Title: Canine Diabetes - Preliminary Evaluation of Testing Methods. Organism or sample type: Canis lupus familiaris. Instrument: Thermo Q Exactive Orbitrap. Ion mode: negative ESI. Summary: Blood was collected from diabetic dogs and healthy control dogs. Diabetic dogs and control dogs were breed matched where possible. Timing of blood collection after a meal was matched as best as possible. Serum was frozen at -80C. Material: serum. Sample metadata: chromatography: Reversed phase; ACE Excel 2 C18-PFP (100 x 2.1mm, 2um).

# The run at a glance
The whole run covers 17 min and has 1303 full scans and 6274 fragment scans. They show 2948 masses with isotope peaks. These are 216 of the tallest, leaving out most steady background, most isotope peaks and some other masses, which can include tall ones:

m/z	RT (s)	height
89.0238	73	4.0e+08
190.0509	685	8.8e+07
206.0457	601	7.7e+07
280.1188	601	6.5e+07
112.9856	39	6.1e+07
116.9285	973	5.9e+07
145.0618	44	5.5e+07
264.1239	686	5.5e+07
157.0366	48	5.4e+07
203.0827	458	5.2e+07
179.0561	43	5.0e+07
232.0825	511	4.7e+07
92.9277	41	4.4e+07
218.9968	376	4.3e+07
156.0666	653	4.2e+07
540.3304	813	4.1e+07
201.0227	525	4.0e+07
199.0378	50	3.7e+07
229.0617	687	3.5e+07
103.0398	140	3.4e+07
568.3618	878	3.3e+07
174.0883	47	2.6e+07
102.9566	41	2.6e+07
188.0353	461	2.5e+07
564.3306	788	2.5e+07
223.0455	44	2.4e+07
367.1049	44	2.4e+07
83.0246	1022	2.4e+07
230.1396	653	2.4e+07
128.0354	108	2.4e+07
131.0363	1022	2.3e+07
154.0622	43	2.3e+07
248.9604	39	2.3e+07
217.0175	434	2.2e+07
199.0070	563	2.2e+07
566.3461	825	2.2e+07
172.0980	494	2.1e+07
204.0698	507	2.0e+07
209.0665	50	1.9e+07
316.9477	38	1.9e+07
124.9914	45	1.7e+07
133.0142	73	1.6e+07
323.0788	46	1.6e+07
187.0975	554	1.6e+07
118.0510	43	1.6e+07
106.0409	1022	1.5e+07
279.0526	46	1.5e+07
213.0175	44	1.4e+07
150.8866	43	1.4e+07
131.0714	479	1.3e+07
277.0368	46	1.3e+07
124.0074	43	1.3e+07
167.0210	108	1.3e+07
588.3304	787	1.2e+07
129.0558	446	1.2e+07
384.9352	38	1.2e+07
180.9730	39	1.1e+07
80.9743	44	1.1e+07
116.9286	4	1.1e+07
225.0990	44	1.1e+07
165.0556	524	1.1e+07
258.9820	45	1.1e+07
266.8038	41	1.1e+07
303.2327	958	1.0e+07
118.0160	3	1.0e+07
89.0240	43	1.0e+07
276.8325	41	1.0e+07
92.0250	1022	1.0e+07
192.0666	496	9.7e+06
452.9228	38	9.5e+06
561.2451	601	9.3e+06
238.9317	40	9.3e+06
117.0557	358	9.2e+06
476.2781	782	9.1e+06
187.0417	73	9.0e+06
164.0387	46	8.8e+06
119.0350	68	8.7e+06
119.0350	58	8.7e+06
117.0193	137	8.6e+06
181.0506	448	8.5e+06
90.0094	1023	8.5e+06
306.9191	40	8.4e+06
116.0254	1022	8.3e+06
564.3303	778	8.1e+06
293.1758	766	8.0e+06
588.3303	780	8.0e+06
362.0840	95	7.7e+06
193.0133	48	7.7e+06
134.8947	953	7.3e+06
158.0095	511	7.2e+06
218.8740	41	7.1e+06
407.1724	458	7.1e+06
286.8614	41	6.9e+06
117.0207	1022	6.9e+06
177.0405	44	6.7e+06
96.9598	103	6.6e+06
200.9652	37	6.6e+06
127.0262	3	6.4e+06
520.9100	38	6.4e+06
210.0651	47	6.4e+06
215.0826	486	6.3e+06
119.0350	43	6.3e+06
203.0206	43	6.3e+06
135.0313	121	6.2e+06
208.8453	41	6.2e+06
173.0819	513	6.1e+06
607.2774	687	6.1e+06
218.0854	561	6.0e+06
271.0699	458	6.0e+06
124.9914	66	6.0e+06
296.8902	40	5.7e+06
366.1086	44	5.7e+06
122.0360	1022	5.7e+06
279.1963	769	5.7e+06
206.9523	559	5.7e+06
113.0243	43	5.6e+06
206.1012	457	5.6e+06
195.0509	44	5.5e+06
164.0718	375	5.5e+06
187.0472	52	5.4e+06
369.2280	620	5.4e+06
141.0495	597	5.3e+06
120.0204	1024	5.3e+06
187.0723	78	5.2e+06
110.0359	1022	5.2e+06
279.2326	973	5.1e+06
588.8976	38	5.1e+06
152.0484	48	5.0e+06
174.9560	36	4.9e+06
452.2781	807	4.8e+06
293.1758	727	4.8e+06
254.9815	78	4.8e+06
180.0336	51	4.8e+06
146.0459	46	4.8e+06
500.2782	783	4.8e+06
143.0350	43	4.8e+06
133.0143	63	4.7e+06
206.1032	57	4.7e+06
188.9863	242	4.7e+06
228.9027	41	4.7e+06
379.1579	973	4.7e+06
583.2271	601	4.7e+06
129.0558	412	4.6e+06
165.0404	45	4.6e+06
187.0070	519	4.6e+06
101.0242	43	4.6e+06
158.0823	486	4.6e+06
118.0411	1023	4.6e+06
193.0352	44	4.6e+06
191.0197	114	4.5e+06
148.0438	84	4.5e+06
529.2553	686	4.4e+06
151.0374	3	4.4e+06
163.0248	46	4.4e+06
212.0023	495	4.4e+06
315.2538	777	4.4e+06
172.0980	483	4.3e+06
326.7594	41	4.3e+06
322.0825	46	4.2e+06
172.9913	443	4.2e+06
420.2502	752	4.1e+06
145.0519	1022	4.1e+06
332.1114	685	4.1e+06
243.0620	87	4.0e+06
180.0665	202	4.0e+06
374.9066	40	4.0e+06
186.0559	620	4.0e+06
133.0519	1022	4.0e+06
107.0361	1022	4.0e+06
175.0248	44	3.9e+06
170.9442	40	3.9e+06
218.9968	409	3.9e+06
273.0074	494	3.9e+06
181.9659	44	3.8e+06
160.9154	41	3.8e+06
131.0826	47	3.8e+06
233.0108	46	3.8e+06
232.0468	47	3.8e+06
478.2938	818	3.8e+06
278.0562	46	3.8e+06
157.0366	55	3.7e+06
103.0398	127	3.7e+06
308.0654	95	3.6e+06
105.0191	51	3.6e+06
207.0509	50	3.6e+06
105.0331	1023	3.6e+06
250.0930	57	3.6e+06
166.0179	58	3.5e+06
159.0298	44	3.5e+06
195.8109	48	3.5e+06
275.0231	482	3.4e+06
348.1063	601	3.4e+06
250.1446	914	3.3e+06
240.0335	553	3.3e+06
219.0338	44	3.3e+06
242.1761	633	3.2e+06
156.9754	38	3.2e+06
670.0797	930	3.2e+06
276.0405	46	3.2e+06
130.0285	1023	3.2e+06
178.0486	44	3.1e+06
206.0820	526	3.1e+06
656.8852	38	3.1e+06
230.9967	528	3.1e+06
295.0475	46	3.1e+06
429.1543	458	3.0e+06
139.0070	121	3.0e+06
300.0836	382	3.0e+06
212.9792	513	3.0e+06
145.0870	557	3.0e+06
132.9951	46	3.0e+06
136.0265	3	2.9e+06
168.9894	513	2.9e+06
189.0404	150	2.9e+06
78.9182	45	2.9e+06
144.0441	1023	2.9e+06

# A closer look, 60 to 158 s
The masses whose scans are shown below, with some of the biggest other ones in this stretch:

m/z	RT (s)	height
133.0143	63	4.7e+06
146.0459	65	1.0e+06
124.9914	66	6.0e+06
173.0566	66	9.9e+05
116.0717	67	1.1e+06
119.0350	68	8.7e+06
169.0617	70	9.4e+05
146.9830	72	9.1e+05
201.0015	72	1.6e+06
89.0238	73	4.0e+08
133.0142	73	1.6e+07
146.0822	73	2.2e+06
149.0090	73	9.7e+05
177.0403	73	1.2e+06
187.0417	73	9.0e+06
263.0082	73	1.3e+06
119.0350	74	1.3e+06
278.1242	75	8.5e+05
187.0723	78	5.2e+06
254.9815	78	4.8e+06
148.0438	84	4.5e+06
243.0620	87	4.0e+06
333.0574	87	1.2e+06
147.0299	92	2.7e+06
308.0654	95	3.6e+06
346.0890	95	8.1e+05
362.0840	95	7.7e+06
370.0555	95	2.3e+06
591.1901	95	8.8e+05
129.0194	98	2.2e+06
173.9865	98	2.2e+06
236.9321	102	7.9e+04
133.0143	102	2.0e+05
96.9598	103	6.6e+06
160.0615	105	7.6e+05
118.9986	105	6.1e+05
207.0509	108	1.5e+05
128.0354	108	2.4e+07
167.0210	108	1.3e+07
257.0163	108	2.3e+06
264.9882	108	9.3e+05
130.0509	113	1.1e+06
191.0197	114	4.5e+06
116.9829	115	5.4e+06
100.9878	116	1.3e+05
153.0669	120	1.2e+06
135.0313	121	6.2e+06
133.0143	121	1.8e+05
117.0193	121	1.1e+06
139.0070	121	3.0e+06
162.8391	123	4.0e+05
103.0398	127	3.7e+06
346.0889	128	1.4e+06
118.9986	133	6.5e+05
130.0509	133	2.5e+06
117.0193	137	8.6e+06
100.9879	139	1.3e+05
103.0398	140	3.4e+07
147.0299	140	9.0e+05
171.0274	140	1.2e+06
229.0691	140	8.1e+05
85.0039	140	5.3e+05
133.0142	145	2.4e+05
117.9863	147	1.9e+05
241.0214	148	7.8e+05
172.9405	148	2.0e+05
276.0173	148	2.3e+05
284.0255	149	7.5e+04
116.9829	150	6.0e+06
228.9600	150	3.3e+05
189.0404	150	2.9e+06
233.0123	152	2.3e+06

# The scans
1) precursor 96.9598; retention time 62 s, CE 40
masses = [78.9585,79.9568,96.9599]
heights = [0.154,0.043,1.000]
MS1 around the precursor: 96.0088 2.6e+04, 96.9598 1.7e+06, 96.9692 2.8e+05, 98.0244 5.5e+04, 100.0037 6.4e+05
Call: Ion formula HO4S-; adduct and structure open. Possibly formed in the source.

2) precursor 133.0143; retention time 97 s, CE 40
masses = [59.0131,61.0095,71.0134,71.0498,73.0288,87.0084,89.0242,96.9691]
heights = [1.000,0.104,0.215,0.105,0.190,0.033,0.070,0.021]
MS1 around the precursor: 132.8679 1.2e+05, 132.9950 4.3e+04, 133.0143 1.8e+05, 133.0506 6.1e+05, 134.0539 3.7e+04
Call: Ion formula C4H5O5-; adduct and structure open.
Peak formulas, by exact mass: 89.0242: C3H5O3- loss of CO2; 71.0134: C3H3O2- loss of CH2O3; 59.0131: C2H3O2- loss of C2H2O3

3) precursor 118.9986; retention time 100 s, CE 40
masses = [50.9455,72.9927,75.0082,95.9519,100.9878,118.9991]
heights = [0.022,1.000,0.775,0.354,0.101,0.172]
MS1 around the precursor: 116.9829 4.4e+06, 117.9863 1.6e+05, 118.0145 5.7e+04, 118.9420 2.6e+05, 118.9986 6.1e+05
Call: Ion formula C3H3O5-; adduct and structure open.
Peak formulas, by exact mass: 118.9991: C3H3O5- (precursor); 100.9878: C3HO4- loss of H2O; 75.0082: C2H3O3- loss of CO2; 72.9927: C2HO3- loss of CH2O2

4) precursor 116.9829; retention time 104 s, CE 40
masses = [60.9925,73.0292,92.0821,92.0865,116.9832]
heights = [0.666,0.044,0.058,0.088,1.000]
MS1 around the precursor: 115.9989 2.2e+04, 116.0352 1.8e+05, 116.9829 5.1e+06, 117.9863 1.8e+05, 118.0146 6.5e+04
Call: Likely formula C3H2O5 ([M-H]-, ion C3HO5-). Likely class: Carboxylic acids and derivatives.
Peak formulas, by exact mass: 116.9832: C3HO5- (precursor); 60.9925: CHO3- loss of C2O2
Possible structures for C3H2O5 [M-H]- (probability): O=C1OC(=O)C(O)O1 (in silico): 15%; carboxy 2-oxoacetate, O=CC(=O)OC(=O)O: 14%; other: 71%

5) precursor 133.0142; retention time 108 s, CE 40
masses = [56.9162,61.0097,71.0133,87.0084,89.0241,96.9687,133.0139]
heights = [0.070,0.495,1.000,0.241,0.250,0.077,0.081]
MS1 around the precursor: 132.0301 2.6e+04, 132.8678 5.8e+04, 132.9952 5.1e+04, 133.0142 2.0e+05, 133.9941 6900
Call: Ion formula C4H5O5-; adduct and structure open.
Peak formulas, by exact mass: 133.0139: C4H5O5- (precursor); 89.0241: C3H5O3- loss of CO2; 87.0084: C3H3O3- loss of CH2O2; 71.0133: C3H3O2- loss of CH2O3

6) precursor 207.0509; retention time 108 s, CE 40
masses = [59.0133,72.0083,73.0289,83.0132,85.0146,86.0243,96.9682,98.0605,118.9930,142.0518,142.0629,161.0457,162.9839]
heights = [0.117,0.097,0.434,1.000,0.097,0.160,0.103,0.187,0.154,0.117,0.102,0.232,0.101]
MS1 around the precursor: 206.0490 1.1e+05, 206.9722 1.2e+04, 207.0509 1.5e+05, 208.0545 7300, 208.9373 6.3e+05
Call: Ion formula C7H11O7-; adduct and structure open.
Peak formulas, by exact mass: 161.0457: C6H9O5- loss of CH2O2; 83.0132: C4H3O2-; 73.0289: C3H5O2-; 59.0133: C2H3O2-

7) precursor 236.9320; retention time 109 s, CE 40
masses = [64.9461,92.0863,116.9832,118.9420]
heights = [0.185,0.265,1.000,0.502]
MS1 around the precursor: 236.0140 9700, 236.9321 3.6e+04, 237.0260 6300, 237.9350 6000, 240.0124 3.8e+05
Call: Reads as inorganic or metal-containing ion.

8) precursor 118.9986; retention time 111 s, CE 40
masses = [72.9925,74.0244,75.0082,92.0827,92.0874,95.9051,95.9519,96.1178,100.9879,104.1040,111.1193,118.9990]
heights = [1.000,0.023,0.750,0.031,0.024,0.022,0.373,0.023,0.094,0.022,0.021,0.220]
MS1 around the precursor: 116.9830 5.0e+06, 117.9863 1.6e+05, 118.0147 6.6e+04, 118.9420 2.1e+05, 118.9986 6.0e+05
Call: Ion formula C3H3O5-; adduct and structure open.
Peak formulas, by exact mass: 118.9990: C3H3O5- (precursor); 100.9879: C3HO4- loss of H2O; 75.0082: C2H3O3- loss of CO2; 72.9925: C2HO3- loss of CH2O2

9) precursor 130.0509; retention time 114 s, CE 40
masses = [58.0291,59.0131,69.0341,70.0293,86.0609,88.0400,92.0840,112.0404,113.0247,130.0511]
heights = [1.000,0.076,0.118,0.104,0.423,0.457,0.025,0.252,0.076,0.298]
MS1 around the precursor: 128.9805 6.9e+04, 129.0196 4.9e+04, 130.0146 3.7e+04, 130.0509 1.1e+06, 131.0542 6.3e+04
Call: Ion formula C5H8NO3-; adduct and structure open.
Peak formulas, by exact mass: 130.0511: C5H8NO3- (precursor); 113.0247: C5H5O3- loss of NH3; 112.0404: C5H6NO2- loss of H2O; 88.0400: C3H6NO2- loss of C2H2O; 86.0609: C4H8NO- loss of CO2; 70.0293: C3H4NO- loss of C2H4O2; 69.0341: C4H5O- loss of CH3NO2; 59.0131: C2H3O2- loss of C3H5NO; 58.0291: C2H4NO- loss of C3H4O2

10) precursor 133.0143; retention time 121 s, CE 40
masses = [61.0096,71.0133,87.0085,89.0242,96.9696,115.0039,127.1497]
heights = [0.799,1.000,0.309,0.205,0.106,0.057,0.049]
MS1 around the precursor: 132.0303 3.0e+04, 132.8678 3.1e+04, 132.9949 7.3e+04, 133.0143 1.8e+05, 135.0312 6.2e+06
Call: Ion formula C4H5O5-; adduct and structure open.
Peak formulas, by exact mass: 115.0039: C4H3O4- loss of H2O; 89.0242: C3H5O3- loss of CO2; 87.0085: C3H3O3- loss of CH2O2; 71.0133: C3H3O2- loss of CH2O3

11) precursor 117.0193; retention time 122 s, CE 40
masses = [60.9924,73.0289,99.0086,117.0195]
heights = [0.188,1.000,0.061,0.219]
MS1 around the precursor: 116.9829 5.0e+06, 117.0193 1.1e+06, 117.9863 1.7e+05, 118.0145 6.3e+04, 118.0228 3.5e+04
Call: Ion formula C4H5O4-; adduct and structure open.
Peak formulas, by exact mass: 117.0195: C4H5O4- (precursor); 99.0086: C4H3O3- loss of H2O; 73.0289: C3H5O2- loss of CO2; 60.9924: CHO3- loss of C3H4O

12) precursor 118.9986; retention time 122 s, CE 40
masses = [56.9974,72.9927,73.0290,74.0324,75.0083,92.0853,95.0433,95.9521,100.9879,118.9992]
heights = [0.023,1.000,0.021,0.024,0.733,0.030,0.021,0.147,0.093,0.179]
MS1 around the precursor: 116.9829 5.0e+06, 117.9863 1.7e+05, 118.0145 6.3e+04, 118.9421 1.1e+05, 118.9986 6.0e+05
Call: Ion formula C3H3O5-; adduct and structure open.
Peak formulas, by exact mass: 118.9992: C3H3O5- (precursor); 100.9879: C3HO4- loss of H2O; 75.0083: C2H3O3- loss of CO2; 72.9927: C2HO3- loss of CH2O2

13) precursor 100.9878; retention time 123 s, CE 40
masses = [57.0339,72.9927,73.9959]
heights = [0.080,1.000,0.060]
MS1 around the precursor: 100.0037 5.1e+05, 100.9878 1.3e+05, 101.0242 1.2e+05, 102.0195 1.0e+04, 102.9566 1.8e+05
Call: Likely formula C3H2O4 ([M-H]-, ion C3HO4-).
Peak formulas, by exact mass: 72.9927: C2HO3- loss of CO
Possible structures (probability): 4-hydroxyoxetane-2,3-dione, O=C1OC(O)C1=O as [M-H]-: 13%; 2,3-Dioxopropanoic acid, O=CC(=O)C(=O)O as [M-H]-: 9%; 2,5,6-trioxatricyclo[2.1.1.01,4]hexan-3-ol, OC1OC23OC12O3 as [M-H]-: 6%; formyl 2-oxoacetate, O=COC(=O)C=O as [M-H]-: 4%; Tartronic acid, O=C(O)C(O)C(=O)O as [M-H-H2O]-: 3%; other: 65%

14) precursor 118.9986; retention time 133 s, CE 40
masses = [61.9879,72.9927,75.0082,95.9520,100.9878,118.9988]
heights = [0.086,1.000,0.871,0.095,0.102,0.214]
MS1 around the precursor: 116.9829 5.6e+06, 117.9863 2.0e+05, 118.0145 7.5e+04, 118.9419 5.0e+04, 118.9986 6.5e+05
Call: Ion formula C3H3O5-; adduct and structure open.
Peak formulas, by exact mass: 118.9988: C3H3O5- (precursor); 100.9878: C3HO4- loss of H2O; 75.0082: C2H3O3- loss of CO2; 72.9927: C2HO3- loss of CH2O2

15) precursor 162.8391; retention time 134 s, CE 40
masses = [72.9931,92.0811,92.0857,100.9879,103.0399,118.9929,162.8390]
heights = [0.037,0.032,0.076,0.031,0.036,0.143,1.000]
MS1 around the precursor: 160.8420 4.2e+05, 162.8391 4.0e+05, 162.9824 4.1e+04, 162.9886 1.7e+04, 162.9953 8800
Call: No annotation.

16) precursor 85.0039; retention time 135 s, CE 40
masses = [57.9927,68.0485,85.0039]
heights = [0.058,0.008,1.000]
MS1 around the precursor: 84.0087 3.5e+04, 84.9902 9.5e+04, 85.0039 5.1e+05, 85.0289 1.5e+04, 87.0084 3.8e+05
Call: Likely formula C2H2N2O2 ([M-H]-, ion C2HN2O2-).
Peak formulas, by exact mass: 85.0039: C2HN2O2- (precursor); 57.9927: CNO2- loss of HCN

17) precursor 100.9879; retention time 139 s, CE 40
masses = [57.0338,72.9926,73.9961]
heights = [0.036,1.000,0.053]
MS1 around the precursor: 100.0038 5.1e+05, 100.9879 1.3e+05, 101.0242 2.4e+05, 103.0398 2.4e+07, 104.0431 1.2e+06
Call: Likely formula C3H2O4 ([M-H]-, ion C3HO4-).
Peak formulas, by exact mass: 72.9926: C2HO3- loss of CO
Possible structures (probability): 4-hydroxyoxetane-2,3-dione, O=C1OC(O)C1=O as [M-H]-: 13%; 2,3-Dioxopropanoic acid, O=CC(=O)C(=O)O as [M-H]-: 9%; 2,5,6-trioxatricyclo[2.1.1.01,4]hexan-3-ol, OC1OC23OC12O3 as [M-H]-: 6%; formyl 2-oxoacetate, O=COC(=O)C=O as [M-H]-: 4%; Tartronic acid, O=C(O)C(O)C(=O)O as [M-H-H2O]-: 3%; other: 65%

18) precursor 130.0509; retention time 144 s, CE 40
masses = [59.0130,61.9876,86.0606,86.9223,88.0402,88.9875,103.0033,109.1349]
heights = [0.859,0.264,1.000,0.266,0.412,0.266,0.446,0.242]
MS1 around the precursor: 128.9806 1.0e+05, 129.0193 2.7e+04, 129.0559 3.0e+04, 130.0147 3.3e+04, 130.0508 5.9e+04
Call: Ion formula C5H8NO3-; adduct and structure open.
Peak formulas, by exact mass: 88.0402: C3H6NO2- loss of C2H2O; 86.0606: C4H8NO- loss of CO2; 59.0130: C2H3O2- loss of C3H5NO

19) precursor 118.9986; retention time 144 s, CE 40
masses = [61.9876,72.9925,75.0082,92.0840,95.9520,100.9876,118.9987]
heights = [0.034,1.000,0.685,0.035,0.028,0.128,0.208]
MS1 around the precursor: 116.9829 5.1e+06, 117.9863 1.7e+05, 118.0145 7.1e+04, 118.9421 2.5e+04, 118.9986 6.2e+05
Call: Ion formula C3H3O5-; adduct and structure open.
Peak formulas, by exact mass: 118.9987: C3H3O5- (precursor); 100.9876: C3HO4- loss of H2O; 75.0082: C2H3O3- loss of CO2; 72.9925: C2HO3- loss of CH2O2

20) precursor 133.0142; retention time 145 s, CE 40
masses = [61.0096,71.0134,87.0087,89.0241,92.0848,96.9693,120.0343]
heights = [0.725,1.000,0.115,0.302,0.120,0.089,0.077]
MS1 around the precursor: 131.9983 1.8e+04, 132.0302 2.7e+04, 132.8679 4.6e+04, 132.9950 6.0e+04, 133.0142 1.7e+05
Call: Ion formula C4H5O5-; adduct and structure open.
Peak formulas, by exact mass: 89.0241: C3H5O3- loss of CO2; 87.0087: C3H3O3- loss of CH2O2; 71.0134: C3H3O2- loss of CH2O3

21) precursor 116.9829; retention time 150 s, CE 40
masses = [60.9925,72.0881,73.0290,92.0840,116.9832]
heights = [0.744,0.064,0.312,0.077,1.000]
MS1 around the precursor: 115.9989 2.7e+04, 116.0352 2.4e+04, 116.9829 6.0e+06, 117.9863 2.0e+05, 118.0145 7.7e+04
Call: Ion formula C3HO5-; adduct and structure open. Possibly formed in the source.
Peak formulas, by exact mass: 116.9832: C3HO5- (precursor); 60.9925: CHO3- loss of C2O2

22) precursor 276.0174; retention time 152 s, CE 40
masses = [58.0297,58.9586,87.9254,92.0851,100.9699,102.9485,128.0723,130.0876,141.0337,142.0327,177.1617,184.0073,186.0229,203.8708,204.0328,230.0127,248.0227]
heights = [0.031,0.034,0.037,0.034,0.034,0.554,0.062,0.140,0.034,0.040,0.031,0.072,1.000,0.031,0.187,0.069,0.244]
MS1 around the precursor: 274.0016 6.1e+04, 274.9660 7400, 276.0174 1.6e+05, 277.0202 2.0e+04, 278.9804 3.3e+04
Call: Losses from the precursor: CO to 248.0227.

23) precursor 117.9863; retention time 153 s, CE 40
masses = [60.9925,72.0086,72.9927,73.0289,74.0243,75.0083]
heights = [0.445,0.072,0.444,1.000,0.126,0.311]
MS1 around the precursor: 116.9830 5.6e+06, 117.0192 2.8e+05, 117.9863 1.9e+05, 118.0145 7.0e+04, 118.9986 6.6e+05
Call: Ion formula C3HO5-; adduct and structure open. The selected precursor is its M+1 isotope peak.

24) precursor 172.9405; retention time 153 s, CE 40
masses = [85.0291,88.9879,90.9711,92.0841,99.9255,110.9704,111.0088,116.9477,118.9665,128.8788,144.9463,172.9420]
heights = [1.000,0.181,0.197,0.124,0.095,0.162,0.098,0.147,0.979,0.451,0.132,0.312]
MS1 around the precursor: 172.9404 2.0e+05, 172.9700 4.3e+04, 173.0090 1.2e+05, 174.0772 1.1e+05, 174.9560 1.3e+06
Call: Reads as inorganic or metal-containing ion.

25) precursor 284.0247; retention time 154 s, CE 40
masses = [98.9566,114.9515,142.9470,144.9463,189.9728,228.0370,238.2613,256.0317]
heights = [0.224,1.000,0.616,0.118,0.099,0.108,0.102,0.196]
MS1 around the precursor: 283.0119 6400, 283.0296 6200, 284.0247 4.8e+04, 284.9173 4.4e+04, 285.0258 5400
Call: Reads as inorganic or metal-containing ion.

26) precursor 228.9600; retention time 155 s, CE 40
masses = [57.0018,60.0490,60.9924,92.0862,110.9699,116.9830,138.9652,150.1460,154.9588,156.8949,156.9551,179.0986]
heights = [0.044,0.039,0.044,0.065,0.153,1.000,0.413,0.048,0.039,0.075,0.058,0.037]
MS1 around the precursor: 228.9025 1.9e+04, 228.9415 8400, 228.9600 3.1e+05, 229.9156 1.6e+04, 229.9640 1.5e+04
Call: Reads as inorganic or metal-containing ion.

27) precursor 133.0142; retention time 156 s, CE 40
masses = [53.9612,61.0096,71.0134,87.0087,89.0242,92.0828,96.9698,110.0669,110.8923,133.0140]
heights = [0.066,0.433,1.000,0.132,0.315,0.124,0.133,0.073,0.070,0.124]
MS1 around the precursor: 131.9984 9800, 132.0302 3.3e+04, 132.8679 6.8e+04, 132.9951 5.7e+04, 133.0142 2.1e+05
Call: Ion formula C4H5O5-; adduct and structure open.
Peak formulas, by exact mass: 133.0140: C4H5O5- (precursor); 89.0242: C3H5O3- loss of CO2; 87.0087: C3H3O3- loss of CH2O2; 71.0134: C3H3O2- loss of CH2O3

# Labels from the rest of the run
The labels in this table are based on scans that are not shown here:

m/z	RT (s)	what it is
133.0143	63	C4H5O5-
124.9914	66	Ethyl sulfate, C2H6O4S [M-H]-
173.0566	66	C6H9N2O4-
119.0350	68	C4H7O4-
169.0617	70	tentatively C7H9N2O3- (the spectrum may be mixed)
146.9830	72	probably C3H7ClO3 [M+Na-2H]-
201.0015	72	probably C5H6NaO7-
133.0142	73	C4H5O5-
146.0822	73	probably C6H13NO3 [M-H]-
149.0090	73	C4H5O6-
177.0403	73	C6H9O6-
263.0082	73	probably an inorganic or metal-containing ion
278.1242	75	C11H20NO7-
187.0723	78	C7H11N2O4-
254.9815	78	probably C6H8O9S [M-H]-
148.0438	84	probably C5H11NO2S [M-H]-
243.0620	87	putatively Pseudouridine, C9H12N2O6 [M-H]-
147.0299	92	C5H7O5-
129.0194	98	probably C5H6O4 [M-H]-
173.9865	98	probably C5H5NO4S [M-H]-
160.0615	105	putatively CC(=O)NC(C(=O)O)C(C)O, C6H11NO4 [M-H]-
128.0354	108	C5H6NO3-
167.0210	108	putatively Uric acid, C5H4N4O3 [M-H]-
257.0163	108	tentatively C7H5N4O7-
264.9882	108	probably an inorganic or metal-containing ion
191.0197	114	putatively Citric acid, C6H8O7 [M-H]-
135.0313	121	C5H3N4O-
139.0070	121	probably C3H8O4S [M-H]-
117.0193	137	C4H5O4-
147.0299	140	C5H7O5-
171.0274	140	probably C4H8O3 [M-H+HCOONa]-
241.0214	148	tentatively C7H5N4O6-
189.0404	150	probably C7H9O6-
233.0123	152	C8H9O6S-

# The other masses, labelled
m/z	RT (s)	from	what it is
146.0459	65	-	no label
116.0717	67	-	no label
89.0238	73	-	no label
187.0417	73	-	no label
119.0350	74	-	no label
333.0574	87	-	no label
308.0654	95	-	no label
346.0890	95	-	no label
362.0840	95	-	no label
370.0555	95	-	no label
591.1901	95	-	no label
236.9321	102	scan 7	probably an inorganic or metal-containing ion
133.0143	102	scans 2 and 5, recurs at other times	C4H5O5- (perhaps background, or a peak's tail)
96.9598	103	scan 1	probably HO4S-
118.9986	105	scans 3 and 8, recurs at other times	C3H3O5- (perhaps background, or a peak's tail)
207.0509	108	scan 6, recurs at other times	C7H11O7- (perhaps background, or a peak's tail)
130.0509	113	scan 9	C5H8NO3-
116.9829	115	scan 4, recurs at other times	probably C3H2O5 [M-H]- (perhaps background, or a peak's tail)
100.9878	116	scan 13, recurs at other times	probably C3H2O4 [M-H]- (perhaps background, or a peak's tail)
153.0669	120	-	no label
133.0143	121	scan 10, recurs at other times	C4H5O5- (perhaps background, or a peak's tail)
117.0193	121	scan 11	C4H5O4-
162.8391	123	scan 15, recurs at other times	no label (perhaps background, or a peak's tail)
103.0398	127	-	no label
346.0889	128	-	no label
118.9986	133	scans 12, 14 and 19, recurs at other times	C3H3O5- (perhaps background, or a peak's tail)
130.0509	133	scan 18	C5H8NO3-
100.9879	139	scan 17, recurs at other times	probably C3H2O4 [M-H]- (perhaps background, or a peak's tail)
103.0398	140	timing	probably [M-H]- of the molecule that gives 171.0274 (C4H8O3)
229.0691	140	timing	probably [2M+Na-2H]- of the molecule that gives 171.0274 (C4H8O3)
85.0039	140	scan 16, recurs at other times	probably C2H2N2O2 [M-H]- (perhaps background, or a peak's tail)
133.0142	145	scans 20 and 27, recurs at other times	C4H5O5- (perhaps background, or a peak's tail)
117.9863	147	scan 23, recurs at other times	perhaps an isotope peak of C3HO5- (perhaps background, or a peak's tail)
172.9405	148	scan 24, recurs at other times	probably an inorganic or metal-containing ion (perhaps background, or a peak's tail)
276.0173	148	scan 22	no label
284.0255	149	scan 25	probably an inorganic or metal-containing ion
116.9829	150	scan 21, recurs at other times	C3HO5- (perhaps background, or a peak's tail)
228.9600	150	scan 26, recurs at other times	probably an inorganic or metal-containing ion (perhaps background, or a peak's tail)

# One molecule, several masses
- At 140 s, 3 masses probably come from one molecule, C4H8O3: 171.0274 [M-H+HCOONa]-, 103.0398 [M-H]- and 229.0691 [2M+Na-2H]-.